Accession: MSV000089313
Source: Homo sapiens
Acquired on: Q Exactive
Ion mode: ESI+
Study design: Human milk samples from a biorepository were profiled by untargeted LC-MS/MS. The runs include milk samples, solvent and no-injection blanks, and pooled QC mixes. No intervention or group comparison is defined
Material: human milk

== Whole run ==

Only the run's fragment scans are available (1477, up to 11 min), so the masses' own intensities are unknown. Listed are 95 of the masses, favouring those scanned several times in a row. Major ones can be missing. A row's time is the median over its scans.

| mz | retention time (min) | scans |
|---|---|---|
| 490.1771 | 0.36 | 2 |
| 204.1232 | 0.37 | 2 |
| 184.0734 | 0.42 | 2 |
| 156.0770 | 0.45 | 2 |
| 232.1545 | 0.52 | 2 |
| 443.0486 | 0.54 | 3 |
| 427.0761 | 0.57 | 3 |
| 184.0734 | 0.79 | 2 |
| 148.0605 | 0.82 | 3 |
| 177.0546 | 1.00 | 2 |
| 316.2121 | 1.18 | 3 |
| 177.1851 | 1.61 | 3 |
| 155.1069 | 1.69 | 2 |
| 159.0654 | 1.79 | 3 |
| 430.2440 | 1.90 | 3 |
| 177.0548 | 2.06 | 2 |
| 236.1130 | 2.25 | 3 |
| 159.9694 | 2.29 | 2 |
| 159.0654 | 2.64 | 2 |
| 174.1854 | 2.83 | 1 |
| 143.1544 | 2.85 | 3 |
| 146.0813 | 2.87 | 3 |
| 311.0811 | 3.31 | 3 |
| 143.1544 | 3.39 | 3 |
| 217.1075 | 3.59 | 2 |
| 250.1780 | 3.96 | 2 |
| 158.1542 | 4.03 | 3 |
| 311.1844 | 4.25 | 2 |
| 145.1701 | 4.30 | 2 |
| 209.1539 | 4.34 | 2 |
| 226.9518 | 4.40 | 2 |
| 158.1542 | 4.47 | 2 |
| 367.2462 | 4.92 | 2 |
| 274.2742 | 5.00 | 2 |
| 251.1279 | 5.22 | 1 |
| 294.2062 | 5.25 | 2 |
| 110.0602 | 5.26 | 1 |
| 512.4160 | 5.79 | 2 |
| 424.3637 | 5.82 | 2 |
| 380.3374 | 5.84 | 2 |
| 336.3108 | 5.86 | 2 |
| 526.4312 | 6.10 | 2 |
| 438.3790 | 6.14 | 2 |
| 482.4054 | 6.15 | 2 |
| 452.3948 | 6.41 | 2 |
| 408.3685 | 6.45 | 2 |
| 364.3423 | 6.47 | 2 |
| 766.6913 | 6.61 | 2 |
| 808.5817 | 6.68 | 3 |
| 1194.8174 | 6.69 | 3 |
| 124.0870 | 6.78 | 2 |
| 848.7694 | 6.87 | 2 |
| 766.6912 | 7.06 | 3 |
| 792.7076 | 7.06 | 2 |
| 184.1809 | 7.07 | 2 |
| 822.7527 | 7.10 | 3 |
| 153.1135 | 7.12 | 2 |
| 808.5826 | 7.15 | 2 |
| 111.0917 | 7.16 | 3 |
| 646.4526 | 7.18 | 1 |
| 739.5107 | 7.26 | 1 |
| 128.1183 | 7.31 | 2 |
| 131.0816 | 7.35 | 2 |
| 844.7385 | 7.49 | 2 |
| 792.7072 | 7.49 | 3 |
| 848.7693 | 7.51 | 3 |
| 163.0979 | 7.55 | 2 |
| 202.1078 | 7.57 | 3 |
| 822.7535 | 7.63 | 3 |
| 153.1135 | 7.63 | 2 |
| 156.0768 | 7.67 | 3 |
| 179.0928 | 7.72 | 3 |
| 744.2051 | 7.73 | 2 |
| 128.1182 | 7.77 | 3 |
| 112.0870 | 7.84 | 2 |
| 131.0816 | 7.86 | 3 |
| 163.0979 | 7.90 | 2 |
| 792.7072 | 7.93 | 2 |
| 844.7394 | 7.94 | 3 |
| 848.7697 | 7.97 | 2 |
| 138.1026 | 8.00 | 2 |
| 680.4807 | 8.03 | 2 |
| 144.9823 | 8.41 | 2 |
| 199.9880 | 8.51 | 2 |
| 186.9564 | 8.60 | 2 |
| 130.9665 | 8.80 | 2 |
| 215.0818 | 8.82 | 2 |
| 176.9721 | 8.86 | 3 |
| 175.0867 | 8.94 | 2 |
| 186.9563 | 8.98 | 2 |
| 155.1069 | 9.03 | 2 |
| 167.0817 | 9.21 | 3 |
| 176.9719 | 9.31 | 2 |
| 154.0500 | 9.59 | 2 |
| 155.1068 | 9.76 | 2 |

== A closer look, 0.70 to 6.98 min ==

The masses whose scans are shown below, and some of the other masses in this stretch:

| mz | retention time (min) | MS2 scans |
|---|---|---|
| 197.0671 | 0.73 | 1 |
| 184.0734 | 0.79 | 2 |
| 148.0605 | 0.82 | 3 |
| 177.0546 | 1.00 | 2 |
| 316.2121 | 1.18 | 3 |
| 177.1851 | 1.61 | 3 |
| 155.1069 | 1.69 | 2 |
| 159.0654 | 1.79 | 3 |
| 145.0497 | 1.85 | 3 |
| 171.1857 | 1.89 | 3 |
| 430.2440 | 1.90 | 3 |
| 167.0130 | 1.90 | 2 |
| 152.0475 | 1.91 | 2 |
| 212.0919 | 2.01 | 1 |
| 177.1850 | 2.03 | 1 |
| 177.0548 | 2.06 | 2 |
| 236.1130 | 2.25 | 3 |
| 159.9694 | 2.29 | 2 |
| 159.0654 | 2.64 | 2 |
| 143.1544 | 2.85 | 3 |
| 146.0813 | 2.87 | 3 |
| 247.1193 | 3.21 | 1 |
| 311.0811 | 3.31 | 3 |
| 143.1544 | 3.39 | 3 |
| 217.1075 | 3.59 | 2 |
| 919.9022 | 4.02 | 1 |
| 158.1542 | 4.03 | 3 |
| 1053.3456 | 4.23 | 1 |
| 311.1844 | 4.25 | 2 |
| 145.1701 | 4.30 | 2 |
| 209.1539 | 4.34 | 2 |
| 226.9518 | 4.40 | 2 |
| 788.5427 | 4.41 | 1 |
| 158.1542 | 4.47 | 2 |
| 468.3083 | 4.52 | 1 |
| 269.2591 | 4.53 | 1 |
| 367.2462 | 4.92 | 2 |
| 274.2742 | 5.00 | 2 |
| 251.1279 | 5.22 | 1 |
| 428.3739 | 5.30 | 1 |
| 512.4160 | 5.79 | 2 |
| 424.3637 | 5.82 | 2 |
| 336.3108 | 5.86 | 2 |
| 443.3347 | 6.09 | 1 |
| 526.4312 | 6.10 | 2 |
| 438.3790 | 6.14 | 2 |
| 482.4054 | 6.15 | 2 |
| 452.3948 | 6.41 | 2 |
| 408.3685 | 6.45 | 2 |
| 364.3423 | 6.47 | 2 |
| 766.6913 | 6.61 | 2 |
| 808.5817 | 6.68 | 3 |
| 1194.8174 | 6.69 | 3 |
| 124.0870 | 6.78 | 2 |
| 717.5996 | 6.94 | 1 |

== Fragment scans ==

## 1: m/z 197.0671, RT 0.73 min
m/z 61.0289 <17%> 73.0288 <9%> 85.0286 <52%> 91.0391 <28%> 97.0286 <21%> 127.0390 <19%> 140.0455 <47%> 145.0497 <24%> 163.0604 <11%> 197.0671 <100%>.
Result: Ranked ion formulas (unconfirmed): C7H9N4O3+, score 0.84. Top candidate: [M+H]+ of C7H8N4O3. Assuming C7H9N4O3+: fragments: 140.0455 C5H6N3O2+, 97.0286 C5H5O2+, 91.0391 C3H7O3+, 85.0286 C4H5O2+, 73.0288 C3H5O2+, 61.0289 C2H5O2+.

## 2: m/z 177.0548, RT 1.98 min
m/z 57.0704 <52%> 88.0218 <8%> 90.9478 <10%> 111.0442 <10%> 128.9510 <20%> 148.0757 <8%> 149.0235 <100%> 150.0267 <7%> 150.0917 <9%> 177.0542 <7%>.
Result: Tentatively Monoethyl phthalate, CCOC(=O)c1ccccc1C(=O)O (C10H10O4, [M+H-H2O]+).
Structure candidates for C10H10O4 [M+H-H2O]+, most likely first:
Monoethyl phthalate, CCOC(=O)c1ccccc1C(=O)O: 57%
other: 43%
Assigned peaks:
177.0542 C10H9O3+ (precursor)
149.0235 C8H5O3+ loss of C2H4
111.0442 C6H7O2+ loss of C4H2O

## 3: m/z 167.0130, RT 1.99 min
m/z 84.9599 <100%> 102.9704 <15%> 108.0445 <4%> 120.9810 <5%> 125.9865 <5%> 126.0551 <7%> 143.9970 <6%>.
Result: Probably not a sample metabolite as such: calcium adduct ion, CaC5H7N2O2+.

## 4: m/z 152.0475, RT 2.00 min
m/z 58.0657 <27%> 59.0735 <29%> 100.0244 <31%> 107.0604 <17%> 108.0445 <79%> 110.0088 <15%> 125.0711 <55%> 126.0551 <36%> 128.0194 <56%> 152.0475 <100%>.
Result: Ion formula probably C6H11KNO+. Another ion of the same compound would help confirm this. Some main peaks are unassigned, so the spectrum may be mixed.

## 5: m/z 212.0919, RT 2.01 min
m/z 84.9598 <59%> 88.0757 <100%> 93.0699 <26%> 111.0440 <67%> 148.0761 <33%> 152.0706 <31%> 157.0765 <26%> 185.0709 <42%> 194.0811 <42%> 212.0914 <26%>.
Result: Losses from the precursor: H2O to 194.0811, C2H4O2 to 152.0706, CH2O2 + H2O to 148.0761. Fragments with one fitting formula: 157.0765 C10H9N2+, 152.0706 C8H10NO2+, 111.0440 C6H7O2+, 93.0699 C7H9+, 88.0757 C4H10NO+.

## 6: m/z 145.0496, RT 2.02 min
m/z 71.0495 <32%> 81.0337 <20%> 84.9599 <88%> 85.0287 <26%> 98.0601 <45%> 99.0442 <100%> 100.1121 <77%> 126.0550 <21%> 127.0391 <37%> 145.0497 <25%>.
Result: The ion is C6H9O4+.

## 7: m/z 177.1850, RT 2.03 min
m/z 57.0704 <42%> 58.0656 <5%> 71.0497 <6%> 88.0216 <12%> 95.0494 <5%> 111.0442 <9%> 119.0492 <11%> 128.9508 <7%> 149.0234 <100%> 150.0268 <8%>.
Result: Ion formula probably C10H25O2+. A better scan would help confirm this. Some main peaks are unassigned, so the spectrum may be mixed.

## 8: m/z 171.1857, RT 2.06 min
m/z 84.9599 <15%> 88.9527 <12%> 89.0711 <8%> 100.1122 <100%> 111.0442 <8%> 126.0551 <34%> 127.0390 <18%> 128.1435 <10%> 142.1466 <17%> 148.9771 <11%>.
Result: Likely formula C10H22N2 ([M+H]+, ion C10H23N2+).
Assigned peaks:
128.1435 C8H18N+ loss of C2H5N
100.1122 C6H14N+ loss of C4H9N

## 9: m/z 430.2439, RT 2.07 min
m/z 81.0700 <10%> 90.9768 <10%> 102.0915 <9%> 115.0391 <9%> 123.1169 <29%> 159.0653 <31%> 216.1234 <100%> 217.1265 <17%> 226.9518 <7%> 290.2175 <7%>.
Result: [M+H]+ of C21H35NO8, probably COC(=O)CCC(=O)OCCN1C(C)(C)CC(OC(=O)CCC(=O)OC)CC1(C)C. Class: Carboxylic acids and derivatives.
Structure candidates for C21H35NO8 [M+H]+, most likely first:
COC(=O)CCC(=O)OCCN1C(C)(C)CC(OC(=O)CCC(=O)OC)CC1(C)C: 76%
other: 24%
Assigned peaks:
216.1234 C10H18NO4+
159.0653 C7H11O4+
123.1169 C9H15+
115.0391 C5H7O3+
102.0915 C5H12NO+
81.0700 C6H9+

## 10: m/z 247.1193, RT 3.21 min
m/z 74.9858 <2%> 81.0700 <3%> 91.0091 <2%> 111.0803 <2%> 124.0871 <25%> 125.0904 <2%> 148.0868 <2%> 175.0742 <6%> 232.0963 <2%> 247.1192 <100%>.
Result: Ion formula probably C12H15N4O2+.
Assigned peaks:
247.1192 C12H15N4O2+ (precursor)
175.0742 C9H9N3O+•
148.0868 C8H10N3+ loss of C4H5NO2
124.0871 C6H10N3+
111.0803 C7H11O+
81.0700 C6H9+

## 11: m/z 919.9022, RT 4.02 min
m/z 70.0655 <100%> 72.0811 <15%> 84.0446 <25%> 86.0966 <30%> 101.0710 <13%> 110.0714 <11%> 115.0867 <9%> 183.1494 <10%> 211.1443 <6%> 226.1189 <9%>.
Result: Fragments with one fitting formula: 115.0867 C5H11N2O+, 110.0714 C5H8N3+, 101.0710 C4H9N2O+, 86.0966 C5H12N+, 84.0446 C4H6NO+, 72.0811 C4H10N+, 70.0655 C4H8N+. Often a marker: 86.0966 (leucine or isoleucine immonium), 84.0446 (glutamate or glutamine fragment), 70.0655 (proline immonium); isomers are possible.

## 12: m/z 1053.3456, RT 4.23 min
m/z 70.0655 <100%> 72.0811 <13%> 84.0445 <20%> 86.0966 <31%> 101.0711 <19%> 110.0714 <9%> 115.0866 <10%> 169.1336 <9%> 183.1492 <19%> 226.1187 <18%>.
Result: Fragments with one fitting formula: 169.1336 C9H17N2O+, 115.0866 C5H11N2O+, 110.0714 C5H8N3+, 101.0711 C4H9N2O+, 86.0966 C5H12N+, 84.0445 C4H6NO+, 72.0811 C4H10N+, 70.0655 C4H8N+. Often a marker: 86.0966 (leucine or isoleucine immonium), 84.0445 (glutamate or glutamine fragment), 70.0655 (proline immonium); isomers are possible.

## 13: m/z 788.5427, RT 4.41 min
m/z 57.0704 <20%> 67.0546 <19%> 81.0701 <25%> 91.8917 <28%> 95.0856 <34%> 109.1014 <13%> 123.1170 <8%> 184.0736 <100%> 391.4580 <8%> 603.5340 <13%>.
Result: Tentatively the lipid PS 36:2 (C42H78NO10P, [M+H]+).
Assigned peaks:
603.5340 C39H71O4+
184.0736 C5H15NO4P+
123.1170 C9H15+
109.1014 C8H13+
95.0856 C7H11+
81.0701 C6H9+
67.0546 C5H7+
57.0704 C4H9+

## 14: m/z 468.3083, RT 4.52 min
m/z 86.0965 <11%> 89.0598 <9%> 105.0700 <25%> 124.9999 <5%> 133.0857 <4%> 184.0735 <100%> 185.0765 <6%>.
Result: Level 3: LPC 14:0 | C22H46NO7P | [M+H]+. The spectrum gives chain length, not branching or attachment site.
Assigned peaks:
184.0735 C5H15NO4P+
133.0857 C6H13O3+
124.9999 C2H6O4P+
105.0700 C8H9+
89.0598 C4H9O2+
86.0965 C5H12N+

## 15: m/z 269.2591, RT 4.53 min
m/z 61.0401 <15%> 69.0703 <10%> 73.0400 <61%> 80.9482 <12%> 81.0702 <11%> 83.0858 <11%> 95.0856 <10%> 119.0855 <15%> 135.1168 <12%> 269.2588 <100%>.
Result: The ion is C16H33N2O+.
Assigned peaks:
269.2588 C16H33N2O+ (precursor)
135.1168 C10H15+
119.0855 C9H11+
95.0856 C7H11+
83.0858 C6H11+
81.0702 C6H9+
73.0400 C2H5N2O+
69.0703 C5H9+

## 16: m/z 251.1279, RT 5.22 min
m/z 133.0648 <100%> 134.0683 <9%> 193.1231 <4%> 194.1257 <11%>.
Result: Likely formula C14H18O4 ([M+H]+, ion C14H19O4+). Class: Benzene and substituted derivatives.
Assigned peaks:
193.1231 C12H17O2+ loss of C2H2O2
133.0648 C9H9O+

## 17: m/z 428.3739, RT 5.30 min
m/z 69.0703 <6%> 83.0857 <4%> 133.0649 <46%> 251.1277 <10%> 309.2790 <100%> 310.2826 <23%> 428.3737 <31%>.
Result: The ion is C25H50NO4+.
Structure candidates for C25H50NO4 [M]+, most likely first:
CCCCCCCCC=CCCCCCCCC(=O)OCC[N+](C)(CCO)CCO: 20%
CCCCCCCCC=CCCCCCCCC(=O)OCC[N+](C)(C)CC(O)CO: 4%
other: 76%
Assigned peaks:
428.3737 C25H50NO4+ (precursor)
309.2790 C20H37O2+
133.0649 C9H9O+
83.0857 C6H11+
69.0703 C5H9+

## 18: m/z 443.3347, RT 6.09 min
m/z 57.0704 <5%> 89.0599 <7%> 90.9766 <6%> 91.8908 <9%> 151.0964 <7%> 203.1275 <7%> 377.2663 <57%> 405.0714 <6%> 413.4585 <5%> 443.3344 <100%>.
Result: Likely formula C23H48O6 ([M+Na]+, ion C23H48NaO6+). Class: Organooxygen compounds. Another ion of the same compound would help confirm this.
Assigned peaks:
443.3344 C23H48NaO6+ (precursor)
203.1275 C10H19O4+
151.0964 C6H15O4+
57.0704 C4H9+

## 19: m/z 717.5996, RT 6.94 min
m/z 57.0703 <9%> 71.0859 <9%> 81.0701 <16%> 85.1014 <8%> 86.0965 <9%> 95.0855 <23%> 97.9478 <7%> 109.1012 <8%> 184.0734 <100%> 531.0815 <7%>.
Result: Fragments with one fitting formula: 109.1012 C8H13+, 95.0855 C7H11+, 86.0965 C5H12N+, 85.1014 C6H13+, 81.0701 C6H9+, 71.0859 C5H11+, 57.0703 C4H9+.

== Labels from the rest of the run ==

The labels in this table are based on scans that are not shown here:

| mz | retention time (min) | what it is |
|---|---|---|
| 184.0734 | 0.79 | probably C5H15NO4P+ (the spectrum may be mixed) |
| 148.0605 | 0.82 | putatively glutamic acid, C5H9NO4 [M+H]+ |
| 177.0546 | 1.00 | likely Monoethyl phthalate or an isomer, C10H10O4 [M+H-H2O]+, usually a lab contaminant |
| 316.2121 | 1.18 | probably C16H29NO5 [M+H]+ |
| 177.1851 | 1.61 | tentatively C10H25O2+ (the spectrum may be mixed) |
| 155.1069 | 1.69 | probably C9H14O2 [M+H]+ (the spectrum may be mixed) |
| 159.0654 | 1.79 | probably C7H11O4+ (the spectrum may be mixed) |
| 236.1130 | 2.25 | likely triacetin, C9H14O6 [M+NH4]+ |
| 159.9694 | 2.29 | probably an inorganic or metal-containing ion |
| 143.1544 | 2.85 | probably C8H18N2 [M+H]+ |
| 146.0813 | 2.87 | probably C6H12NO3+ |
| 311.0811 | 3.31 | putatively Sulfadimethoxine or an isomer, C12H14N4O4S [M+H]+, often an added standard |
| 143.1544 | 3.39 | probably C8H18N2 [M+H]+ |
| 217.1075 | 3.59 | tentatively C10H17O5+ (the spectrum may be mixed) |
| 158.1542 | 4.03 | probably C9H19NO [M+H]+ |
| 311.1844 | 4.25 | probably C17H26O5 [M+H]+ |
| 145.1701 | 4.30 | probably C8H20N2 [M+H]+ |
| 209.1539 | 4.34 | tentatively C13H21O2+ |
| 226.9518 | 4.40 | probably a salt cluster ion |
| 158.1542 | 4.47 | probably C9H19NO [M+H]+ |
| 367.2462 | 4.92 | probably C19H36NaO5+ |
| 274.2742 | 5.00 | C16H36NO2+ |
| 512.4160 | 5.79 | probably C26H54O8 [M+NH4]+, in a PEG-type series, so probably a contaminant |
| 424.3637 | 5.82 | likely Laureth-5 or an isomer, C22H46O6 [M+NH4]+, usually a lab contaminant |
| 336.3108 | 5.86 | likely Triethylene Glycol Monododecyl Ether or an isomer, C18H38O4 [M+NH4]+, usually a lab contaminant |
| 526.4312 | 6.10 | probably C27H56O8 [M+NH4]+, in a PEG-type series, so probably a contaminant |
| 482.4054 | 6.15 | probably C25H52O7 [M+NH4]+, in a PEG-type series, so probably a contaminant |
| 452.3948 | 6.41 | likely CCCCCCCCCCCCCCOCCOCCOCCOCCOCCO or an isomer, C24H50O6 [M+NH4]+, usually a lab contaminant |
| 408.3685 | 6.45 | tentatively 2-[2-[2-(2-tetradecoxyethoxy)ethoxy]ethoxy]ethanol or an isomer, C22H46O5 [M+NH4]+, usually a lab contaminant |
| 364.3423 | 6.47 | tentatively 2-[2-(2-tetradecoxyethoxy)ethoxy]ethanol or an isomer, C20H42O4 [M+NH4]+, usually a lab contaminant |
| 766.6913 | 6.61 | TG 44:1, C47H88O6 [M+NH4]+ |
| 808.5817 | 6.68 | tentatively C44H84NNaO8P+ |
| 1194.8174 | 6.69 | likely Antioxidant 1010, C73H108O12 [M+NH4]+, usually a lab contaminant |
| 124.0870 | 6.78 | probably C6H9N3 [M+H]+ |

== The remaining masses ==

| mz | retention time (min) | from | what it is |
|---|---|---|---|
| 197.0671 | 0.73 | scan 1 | unlabelled |
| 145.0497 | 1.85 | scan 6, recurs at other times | probably C6H9O4+ (perhaps background, or a peak's tail) |
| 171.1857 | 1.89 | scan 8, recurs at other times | probably C10H22N2 [M+H]+ (perhaps background, or a peak's tail) |
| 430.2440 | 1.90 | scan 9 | likely COC(=O)CCC(=O)OCCN1C(C)(C)CC(OC(=O)CCC(=O)OC)CC1(C)C, C21H35NO8 [M+H]+, usually a lab contaminant |
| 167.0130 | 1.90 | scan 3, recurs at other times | probably a calcium adduct ion (perhaps background, or a peak's tail) |
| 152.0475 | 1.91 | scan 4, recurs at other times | tentatively C6H11KNO+ (the spectrum may be mixed) (perhaps background, or a peak's tail) |
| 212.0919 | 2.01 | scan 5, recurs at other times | unlabelled (perhaps background, or a peak's tail) |
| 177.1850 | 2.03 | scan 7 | tentatively C10H25O2+ (the spectrum may be mixed) |
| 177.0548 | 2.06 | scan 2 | tentatively Monoethyl phthalate, C10H10O4 [M+H-H2O]+, usually a lab contaminant |
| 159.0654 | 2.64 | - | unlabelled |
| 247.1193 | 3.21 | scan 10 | tentatively C12H15N4O2+ |
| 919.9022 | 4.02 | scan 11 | unlabelled |
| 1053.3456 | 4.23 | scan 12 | unlabelled |
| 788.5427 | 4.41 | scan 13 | tentatively PS 36:2, C42H78NO10P [M+H]+ |
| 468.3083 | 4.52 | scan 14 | LPC 14:0, C22H46NO7P [M+H]+ |
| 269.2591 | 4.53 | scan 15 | C16H33N2O+ |
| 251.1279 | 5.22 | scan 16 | probably C14H18O4 [M+H]+ |
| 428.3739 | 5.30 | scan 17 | C25H50NO4+ |
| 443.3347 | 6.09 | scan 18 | probably C23H48O6 [M+Na]+ |
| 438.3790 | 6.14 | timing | probably [M+NH4]+ of the molecule that gives 443.3347 (C23H48O6) |
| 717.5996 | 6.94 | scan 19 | unlabelled |

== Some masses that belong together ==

- At 6.09 min, 2 masses probably come from one molecule, C23H48O6: 443.3347 [M+Na]+ and 438.3790 [M+NH4]+.